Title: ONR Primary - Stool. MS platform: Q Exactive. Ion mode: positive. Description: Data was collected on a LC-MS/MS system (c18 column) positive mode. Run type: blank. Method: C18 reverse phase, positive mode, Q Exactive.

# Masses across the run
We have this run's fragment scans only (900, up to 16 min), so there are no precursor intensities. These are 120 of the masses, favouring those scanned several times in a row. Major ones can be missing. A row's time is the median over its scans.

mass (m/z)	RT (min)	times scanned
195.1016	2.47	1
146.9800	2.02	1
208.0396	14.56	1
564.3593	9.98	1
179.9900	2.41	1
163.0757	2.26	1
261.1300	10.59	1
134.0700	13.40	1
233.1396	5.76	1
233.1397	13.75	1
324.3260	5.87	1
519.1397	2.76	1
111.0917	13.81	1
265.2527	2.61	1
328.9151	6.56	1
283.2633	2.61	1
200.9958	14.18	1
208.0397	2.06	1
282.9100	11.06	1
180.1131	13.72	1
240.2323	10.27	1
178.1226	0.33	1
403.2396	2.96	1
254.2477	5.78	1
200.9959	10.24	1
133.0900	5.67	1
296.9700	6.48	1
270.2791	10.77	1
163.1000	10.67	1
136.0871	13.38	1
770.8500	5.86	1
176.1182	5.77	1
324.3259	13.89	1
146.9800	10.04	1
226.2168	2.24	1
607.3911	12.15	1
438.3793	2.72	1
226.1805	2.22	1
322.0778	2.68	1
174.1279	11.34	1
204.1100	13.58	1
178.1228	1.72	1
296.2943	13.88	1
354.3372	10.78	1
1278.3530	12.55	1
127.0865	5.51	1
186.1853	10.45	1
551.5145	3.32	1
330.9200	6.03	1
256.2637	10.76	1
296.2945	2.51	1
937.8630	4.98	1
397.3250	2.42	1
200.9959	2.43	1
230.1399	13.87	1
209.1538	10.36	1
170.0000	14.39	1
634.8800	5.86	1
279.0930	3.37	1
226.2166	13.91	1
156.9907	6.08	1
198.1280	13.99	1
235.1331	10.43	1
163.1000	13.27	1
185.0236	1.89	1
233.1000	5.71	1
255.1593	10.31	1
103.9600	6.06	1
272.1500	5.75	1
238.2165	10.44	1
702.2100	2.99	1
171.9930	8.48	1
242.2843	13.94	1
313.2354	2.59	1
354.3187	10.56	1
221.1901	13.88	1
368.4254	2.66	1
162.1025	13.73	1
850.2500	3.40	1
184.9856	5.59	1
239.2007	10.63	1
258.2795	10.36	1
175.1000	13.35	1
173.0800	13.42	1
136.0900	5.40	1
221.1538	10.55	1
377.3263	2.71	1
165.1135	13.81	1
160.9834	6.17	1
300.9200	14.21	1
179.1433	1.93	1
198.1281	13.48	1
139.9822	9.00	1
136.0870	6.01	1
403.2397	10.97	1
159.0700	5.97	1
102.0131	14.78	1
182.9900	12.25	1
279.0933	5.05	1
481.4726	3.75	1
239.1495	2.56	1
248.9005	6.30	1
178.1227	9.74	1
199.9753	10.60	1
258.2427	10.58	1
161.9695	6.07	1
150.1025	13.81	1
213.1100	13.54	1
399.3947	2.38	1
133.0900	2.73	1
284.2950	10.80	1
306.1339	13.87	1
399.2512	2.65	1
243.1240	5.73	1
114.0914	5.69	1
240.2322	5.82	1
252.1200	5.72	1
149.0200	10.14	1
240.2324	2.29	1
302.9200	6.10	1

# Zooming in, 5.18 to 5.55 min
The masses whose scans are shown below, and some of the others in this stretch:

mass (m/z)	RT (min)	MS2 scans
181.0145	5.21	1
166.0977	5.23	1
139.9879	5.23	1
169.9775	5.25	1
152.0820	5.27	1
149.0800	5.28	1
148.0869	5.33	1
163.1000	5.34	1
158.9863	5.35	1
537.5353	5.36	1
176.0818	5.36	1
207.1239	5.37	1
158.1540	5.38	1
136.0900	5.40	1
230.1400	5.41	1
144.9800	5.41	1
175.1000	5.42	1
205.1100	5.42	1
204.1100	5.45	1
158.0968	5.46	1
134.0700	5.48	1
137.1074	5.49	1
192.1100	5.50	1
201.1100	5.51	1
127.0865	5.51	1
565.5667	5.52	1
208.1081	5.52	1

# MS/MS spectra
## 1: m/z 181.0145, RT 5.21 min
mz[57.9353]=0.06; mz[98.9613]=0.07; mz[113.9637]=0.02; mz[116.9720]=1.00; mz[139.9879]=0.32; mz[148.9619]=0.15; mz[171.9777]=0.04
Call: Reads as inorganic or metal-containing ion. Estimated probability 0.80.

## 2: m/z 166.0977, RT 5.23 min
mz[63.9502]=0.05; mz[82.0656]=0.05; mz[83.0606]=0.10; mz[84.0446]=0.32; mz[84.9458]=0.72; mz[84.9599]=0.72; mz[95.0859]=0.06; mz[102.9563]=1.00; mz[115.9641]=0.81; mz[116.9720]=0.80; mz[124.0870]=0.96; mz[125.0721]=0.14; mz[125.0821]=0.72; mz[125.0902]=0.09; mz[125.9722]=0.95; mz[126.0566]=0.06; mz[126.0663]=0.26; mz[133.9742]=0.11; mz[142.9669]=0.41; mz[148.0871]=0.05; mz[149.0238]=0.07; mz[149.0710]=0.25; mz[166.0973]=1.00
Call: Ion formula probably C8H12N3O+. Much of the strong signal is not assigned to this ion.

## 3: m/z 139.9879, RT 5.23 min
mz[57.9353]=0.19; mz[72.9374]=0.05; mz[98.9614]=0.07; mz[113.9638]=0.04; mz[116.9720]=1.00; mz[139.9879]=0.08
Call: Reads as inorganic or metal-containing ion. Estimated probability 0.80.

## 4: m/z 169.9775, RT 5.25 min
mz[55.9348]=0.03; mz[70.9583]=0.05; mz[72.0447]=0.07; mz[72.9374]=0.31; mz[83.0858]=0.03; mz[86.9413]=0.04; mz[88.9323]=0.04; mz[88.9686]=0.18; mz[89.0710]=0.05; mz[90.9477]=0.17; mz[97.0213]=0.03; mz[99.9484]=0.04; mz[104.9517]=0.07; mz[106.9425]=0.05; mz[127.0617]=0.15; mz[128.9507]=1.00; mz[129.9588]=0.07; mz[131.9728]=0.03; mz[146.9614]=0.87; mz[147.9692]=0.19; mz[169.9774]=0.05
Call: Reads as inorganic or metal-containing ion. Estimated probability 0.80.

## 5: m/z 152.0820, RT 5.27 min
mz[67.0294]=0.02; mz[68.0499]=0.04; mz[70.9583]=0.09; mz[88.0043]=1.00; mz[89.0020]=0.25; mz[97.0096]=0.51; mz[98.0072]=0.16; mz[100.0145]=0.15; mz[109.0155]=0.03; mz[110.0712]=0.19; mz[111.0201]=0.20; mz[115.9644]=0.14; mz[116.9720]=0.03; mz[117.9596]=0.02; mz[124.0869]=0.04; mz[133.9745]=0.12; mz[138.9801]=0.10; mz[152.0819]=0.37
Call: Ion formula probably C7H10N3O+. Much of the strong signal is not assigned to this ion.

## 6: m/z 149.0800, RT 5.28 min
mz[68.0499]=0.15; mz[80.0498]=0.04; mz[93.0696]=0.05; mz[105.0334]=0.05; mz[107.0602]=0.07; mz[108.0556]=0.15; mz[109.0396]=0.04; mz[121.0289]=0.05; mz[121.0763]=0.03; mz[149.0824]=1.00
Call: No formula scored well. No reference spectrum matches.

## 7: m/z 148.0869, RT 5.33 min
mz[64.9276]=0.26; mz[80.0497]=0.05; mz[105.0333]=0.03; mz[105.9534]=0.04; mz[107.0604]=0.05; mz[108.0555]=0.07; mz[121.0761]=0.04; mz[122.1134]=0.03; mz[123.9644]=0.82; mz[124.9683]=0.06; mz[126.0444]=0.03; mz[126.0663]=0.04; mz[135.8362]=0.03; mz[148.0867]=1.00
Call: C8H10N3+; most likely C8H9N3 as [M+H]+. No structure assigned. Much of the strong signal is not assigned to this ion.

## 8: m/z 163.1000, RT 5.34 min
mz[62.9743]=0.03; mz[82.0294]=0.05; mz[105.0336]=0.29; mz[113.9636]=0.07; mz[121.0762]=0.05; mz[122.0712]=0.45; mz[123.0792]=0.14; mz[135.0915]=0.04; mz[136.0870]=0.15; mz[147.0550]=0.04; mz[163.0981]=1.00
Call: Ion formula probably C8H11N4+. Estimated probability 0.84.
Fragment ions: m/z 121.0762 C7H9N2+ (loss of CH2N2) | m/z 122.0712 C6H8N3+ (loss of C2H3N) | m/z 123.0792 C6H9N3+• | m/z 136.0870 C7H10N3+ (loss of HCN) | m/z 163.0981 C8H11N4+ (precursor)

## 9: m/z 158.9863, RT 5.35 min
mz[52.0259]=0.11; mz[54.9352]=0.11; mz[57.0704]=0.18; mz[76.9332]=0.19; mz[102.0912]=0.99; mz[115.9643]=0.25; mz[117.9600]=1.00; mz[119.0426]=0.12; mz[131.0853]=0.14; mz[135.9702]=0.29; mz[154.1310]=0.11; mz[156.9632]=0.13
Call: Reads as inorganic or metal-containing ion. Estimated probability 0.80.

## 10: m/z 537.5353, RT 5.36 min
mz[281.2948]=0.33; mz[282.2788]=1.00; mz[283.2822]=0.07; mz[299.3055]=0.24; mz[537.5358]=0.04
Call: Tentatively N-[2-(hexadecanoylamino)ethyl]hexadecanamide, CCCCCCCCCCCCCCCC(=O)NCCNC(=O)CCCCCCCCCCCCCCC or a related isomer (C34H68N2O2, [M+H]+). Estimated probability 0.51.
Possible structures for C34H68N2O2 [M+H]+ (probability): N-[2-(hexadecanoylamino)ethyl]hexadecanamide, CCCCCCCCCCCCCCCC(=O)NCCNC(=O)CCCCCCCCCCCCCCC (0.46) | none of these (0.54)
Fragment ions: m/z 281.2948 C18H37N2+ | m/z 282.2788 C18H36NO+ | m/z 299.3055 C18H39N2O+ | m/z 537.5358 C34H69N2O2+ (precursor)

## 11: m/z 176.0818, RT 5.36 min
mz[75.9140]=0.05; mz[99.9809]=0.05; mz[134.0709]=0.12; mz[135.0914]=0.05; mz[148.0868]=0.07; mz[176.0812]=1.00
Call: C9H10N3O+; most likely C9H9N3O as [M+H]+. No structure assigned. Estimated probability 0.89.
Fragment ions: m/z 134.0709 C7H8N3+ (loss of C2H2O) | m/z 148.0868 C8H10N3+ (loss of CO) | m/z 176.0812 C9H10N3O+ (precursor)

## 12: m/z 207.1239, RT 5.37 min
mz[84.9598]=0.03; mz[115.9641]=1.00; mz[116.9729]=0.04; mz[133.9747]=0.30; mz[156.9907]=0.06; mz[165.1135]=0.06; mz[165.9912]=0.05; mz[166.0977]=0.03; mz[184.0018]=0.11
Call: Ion formula probably C10H15N4O+. This ion alone may not settle the call. Much of the strong signal is not assigned to this ion.

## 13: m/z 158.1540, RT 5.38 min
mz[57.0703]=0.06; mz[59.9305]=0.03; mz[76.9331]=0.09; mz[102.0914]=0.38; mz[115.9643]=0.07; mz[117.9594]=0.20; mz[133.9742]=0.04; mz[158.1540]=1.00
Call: C9H20NO+; most likely C9H19NO as [M+H]+. No structure assigned. Estimated probability 0.89.
Fragment ions: m/z 57.0703 C4H9+ | m/z 102.0914 C5H12NO+ (loss of C4H8) | m/z 158.1540 C9H20NO+ (precursor)

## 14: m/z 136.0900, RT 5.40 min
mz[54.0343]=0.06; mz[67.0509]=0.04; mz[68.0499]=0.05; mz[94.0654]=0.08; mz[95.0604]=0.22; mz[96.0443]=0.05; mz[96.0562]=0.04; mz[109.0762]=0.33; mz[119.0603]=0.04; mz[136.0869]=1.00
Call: No formula scored well. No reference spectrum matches.

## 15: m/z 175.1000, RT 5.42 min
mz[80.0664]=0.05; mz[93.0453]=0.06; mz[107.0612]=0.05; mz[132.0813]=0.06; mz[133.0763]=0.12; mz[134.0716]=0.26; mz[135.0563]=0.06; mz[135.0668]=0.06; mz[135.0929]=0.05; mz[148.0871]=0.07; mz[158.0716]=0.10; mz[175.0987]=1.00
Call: The ion is C9H11N4+. Estimated probability 0.91.
Fragment ions: m/z 93.0453 C5H5N2+ (loss of C4H6N2) | m/z 107.0612 C6H7N2+ (loss of C3H4N2) | m/z 133.0763 C8H9N2+ (loss of CH2N2) | m/z 134.0716 C7H8N3+ (loss of C2H3N) | m/z 135.0668 C6H7N4+ (loss of C3H4) | m/z 148.0871 C8H10N3+ (loss of HCN) | m/z 158.0716 C9H8N3+ (loss of NH3) | m/z 175.0987 C9H11N4+ (precursor)

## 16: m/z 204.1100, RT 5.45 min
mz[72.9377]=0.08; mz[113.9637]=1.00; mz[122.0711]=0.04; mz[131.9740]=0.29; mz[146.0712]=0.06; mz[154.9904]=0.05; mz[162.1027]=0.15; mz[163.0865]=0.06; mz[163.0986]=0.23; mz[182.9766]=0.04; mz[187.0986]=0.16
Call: No formula scored well. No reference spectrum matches.

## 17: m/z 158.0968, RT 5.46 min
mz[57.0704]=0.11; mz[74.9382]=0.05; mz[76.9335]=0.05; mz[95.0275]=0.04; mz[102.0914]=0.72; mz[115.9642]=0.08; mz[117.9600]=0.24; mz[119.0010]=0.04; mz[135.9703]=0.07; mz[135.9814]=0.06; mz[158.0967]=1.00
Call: No formula scored well. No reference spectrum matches.

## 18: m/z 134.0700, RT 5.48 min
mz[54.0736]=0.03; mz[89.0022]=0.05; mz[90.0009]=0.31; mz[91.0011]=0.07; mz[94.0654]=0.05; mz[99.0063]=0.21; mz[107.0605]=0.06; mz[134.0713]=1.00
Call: Precursor loses HCN to 107.0605. No formula scored well. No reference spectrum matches.

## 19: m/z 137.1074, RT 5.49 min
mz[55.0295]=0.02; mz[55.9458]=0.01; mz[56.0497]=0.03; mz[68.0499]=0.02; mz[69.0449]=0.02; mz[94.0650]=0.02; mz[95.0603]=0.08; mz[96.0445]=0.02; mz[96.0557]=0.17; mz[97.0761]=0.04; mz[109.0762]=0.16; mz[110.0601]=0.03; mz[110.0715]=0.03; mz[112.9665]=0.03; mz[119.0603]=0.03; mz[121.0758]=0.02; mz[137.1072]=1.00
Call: The ion is C8H13N2+. Estimated probability 0.98.
Possible structures for C8H12N2 [M+H]+ (probability): 2-ethyl-3,5-dimethylpyrazine, CCc1ncc(C)nc1C (0.07) | 2,3,5,6-Tetramethylpyrazine, Cc1nc(C)c(C)nc1C (0.06) | 3-Ethyl-2,5-dimethylpyrazine, CCc1nc(C)cnc1C (0.06) | 2-Isopropyl-5-methylpyrazine, Cc1cnc(C(C)C)cn1 (0.04) | 5-Ethyl-2,3-dimethylpyrazine, CCc1cnc(C)c(C)n1 (0.03) | none of these (0.74)
Fragment ions: m/z 55.0295 C2H3N2+ (loss of C6H10) | m/z 56.0497 C3H6N+ (loss of C5H7N) | m/z 68.0499 C4H6N+ (loss of C4H7N) | m/z 69.0449 C3H5N2+ (loss of C5H8) | m/z 94.0650 C6H8N+ (loss of C2H5N) | m/z 95.0603 C5H7N2+ (loss of C3H6) | m/z 97.0761 C5H9N2+ (loss of C3H4) | m/z 109.0762 C6H9N2+ (loss of C2H4) | m/z 121.0758 C7H9N2+ (loss of CH4) | m/z 137.1072 C8H13N2+ (precursor)

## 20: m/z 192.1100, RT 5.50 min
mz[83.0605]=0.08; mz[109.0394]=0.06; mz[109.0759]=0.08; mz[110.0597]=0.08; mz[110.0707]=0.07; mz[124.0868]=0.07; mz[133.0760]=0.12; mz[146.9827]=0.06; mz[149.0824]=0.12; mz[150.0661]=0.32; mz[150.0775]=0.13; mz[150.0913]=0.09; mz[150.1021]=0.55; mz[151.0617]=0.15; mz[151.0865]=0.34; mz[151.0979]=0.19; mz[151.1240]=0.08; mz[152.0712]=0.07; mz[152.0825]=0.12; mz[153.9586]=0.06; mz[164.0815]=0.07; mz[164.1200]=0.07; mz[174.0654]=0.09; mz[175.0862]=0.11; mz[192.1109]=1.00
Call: No formula scored well. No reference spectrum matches.

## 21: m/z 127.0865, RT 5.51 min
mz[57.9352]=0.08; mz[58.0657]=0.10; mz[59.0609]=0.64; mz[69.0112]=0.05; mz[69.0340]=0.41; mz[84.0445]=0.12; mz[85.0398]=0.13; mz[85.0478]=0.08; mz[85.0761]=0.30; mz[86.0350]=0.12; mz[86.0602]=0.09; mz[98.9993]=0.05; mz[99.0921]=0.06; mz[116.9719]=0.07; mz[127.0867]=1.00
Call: C6H11N2O+; most likely C6H10N2O as [M+H]+. No structure assigned. Estimated probability 0.89.
Possible structures for C6H10N2O [M+H]+ (probability): 2,4-dimethyl-4,5-dihydro-1H-pyrimidin-6-one, CC1=NC(C)CC(=O)N1 (0.26) | 2-methyl-1,4,5,6-tetrahydro-1,3-diazepin-7-one, CC1=NCCCC(=O)N1 (0.06) | none of these (0.68)
Fragment ions: m/z 58.0657 C3H8N+ (loss of C3H3NO) | m/z 59.0609 C2H7N2+ (loss of C4H4O) | m/z 69.0340 C4H5O+ (loss of C2H6N2) | m/z 84.0445 C4H6NO+ (loss of C2H5N) | m/z 85.0398 C3H5N2O+ (loss of C3H6) | m/z 85.0761 C4H9N2+ (loss of C2H2O) | m/z 86.0602 C4H8NO+ (loss of C2H3N) | m/z 99.0921 C5H11N2+ (loss of CO) | m/z 127.0867 C6H11N2O+ (precursor)

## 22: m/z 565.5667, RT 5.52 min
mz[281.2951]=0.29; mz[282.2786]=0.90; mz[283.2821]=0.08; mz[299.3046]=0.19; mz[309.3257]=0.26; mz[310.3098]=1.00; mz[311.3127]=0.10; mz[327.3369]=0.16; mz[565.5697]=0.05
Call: Tentatively N-[2-(hexadecanoylamino)ethyl]octadecanamide, CCCCCCCCCCCCCCCCCC(=O)NCCNC(=O)CCCCCCCCCCCCCCC or a related isomer (C36H72N2O2, [M+H]+). Estimated probability 0.52. Likely class: Fatty Acyls.
Possible structures for C36H72N2O2 [M+H]+ (probability): N-[2-(hexadecanoylamino)ethyl]octadecanamide, CCCCCCCCCCCCCCCCCC(=O)NCCNC(=O)CCCCCCCCCCCCCCC (0.49) | none of these (0.51)
Fragment ions: m/z 281.2951 C18H37N2+ | m/z 282.2786 C18H36NO+ | m/z 299.3046 C18H39N2O+ | m/z 309.3257 C20H41N2+ | m/z 310.3098 C20H40NO+ | m/z 327.3369 C20H43N2O+ | m/z 565.5697 C36H73N2O2+ (precursor)

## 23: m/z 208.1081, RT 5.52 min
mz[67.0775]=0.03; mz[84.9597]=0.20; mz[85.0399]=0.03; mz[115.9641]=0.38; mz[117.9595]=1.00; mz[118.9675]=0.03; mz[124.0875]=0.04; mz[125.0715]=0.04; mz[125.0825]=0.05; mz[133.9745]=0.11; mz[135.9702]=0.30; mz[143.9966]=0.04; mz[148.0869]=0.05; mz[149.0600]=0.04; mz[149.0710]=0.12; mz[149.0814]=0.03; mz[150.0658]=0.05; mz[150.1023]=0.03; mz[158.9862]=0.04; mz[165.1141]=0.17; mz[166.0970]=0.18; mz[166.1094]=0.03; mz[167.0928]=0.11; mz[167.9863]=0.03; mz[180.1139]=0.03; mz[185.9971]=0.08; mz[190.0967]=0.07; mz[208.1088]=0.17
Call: Ion formula probably C10H14N3O2+. The call may need more than this one scan. Much of the strong signal is not assigned to this ion.

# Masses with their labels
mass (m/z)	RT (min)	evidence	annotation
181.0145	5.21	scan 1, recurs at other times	probably an inorganic or metal-containing ion (perhaps background, or a peak's tail)
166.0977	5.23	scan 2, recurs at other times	tentatively C8H12N3O+ (the spectrum may be mixed) (perhaps background, or a peak's tail)
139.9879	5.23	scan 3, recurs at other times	probably an inorganic or metal-containing ion (perhaps background, or a peak's tail)
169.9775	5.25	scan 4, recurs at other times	probably an inorganic or metal-containing ion (perhaps background, or a peak's tail)
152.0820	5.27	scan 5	tentatively C7H10N3O+ (the spectrum may be mixed)
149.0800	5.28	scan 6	unassigned
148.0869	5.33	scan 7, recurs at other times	probably C8H9N3 [M+H]+ (the spectrum may be mixed) (perhaps background, or a peak's tail)
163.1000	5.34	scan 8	tentatively C8H11N4+
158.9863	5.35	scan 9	probably an inorganic or metal-containing ion
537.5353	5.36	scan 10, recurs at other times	tentatively N-[2-(hexadecanoylamino)ethyl]hexadecanamide or an isomer, C34H68N2O2 [M+H]+, usually a lab contaminant (perhaps background, or a peak's tail)
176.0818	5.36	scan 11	probably C9H9N3O [M+H]+
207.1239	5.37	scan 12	tentatively C10H15N4O+ (the spectrum may be mixed)
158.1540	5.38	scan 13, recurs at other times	probably C9H19NO [M+H]+ (perhaps background, or a peak's tail)
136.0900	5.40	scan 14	unassigned
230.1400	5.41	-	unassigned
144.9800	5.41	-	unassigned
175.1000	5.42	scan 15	C9H11N4+
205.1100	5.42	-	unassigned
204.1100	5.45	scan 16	unassigned
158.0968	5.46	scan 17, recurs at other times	unassigned (perhaps background, or a peak's tail)
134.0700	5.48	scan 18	unassigned
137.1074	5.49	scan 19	C8H13N2+
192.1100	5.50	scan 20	unassigned
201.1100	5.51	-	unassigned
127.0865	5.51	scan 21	probably C6H10N2O [M+H]+
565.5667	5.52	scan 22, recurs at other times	tentatively N-[2-(hexadecanoylamino)ethyl]octadecanamide or an isomer, C36H72N2O2 [M+H]+, usually a lab contaminant (perhaps background, or a peak's tail)
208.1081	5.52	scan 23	tentatively C10H14N3O2+ (the spectrum may be mixed)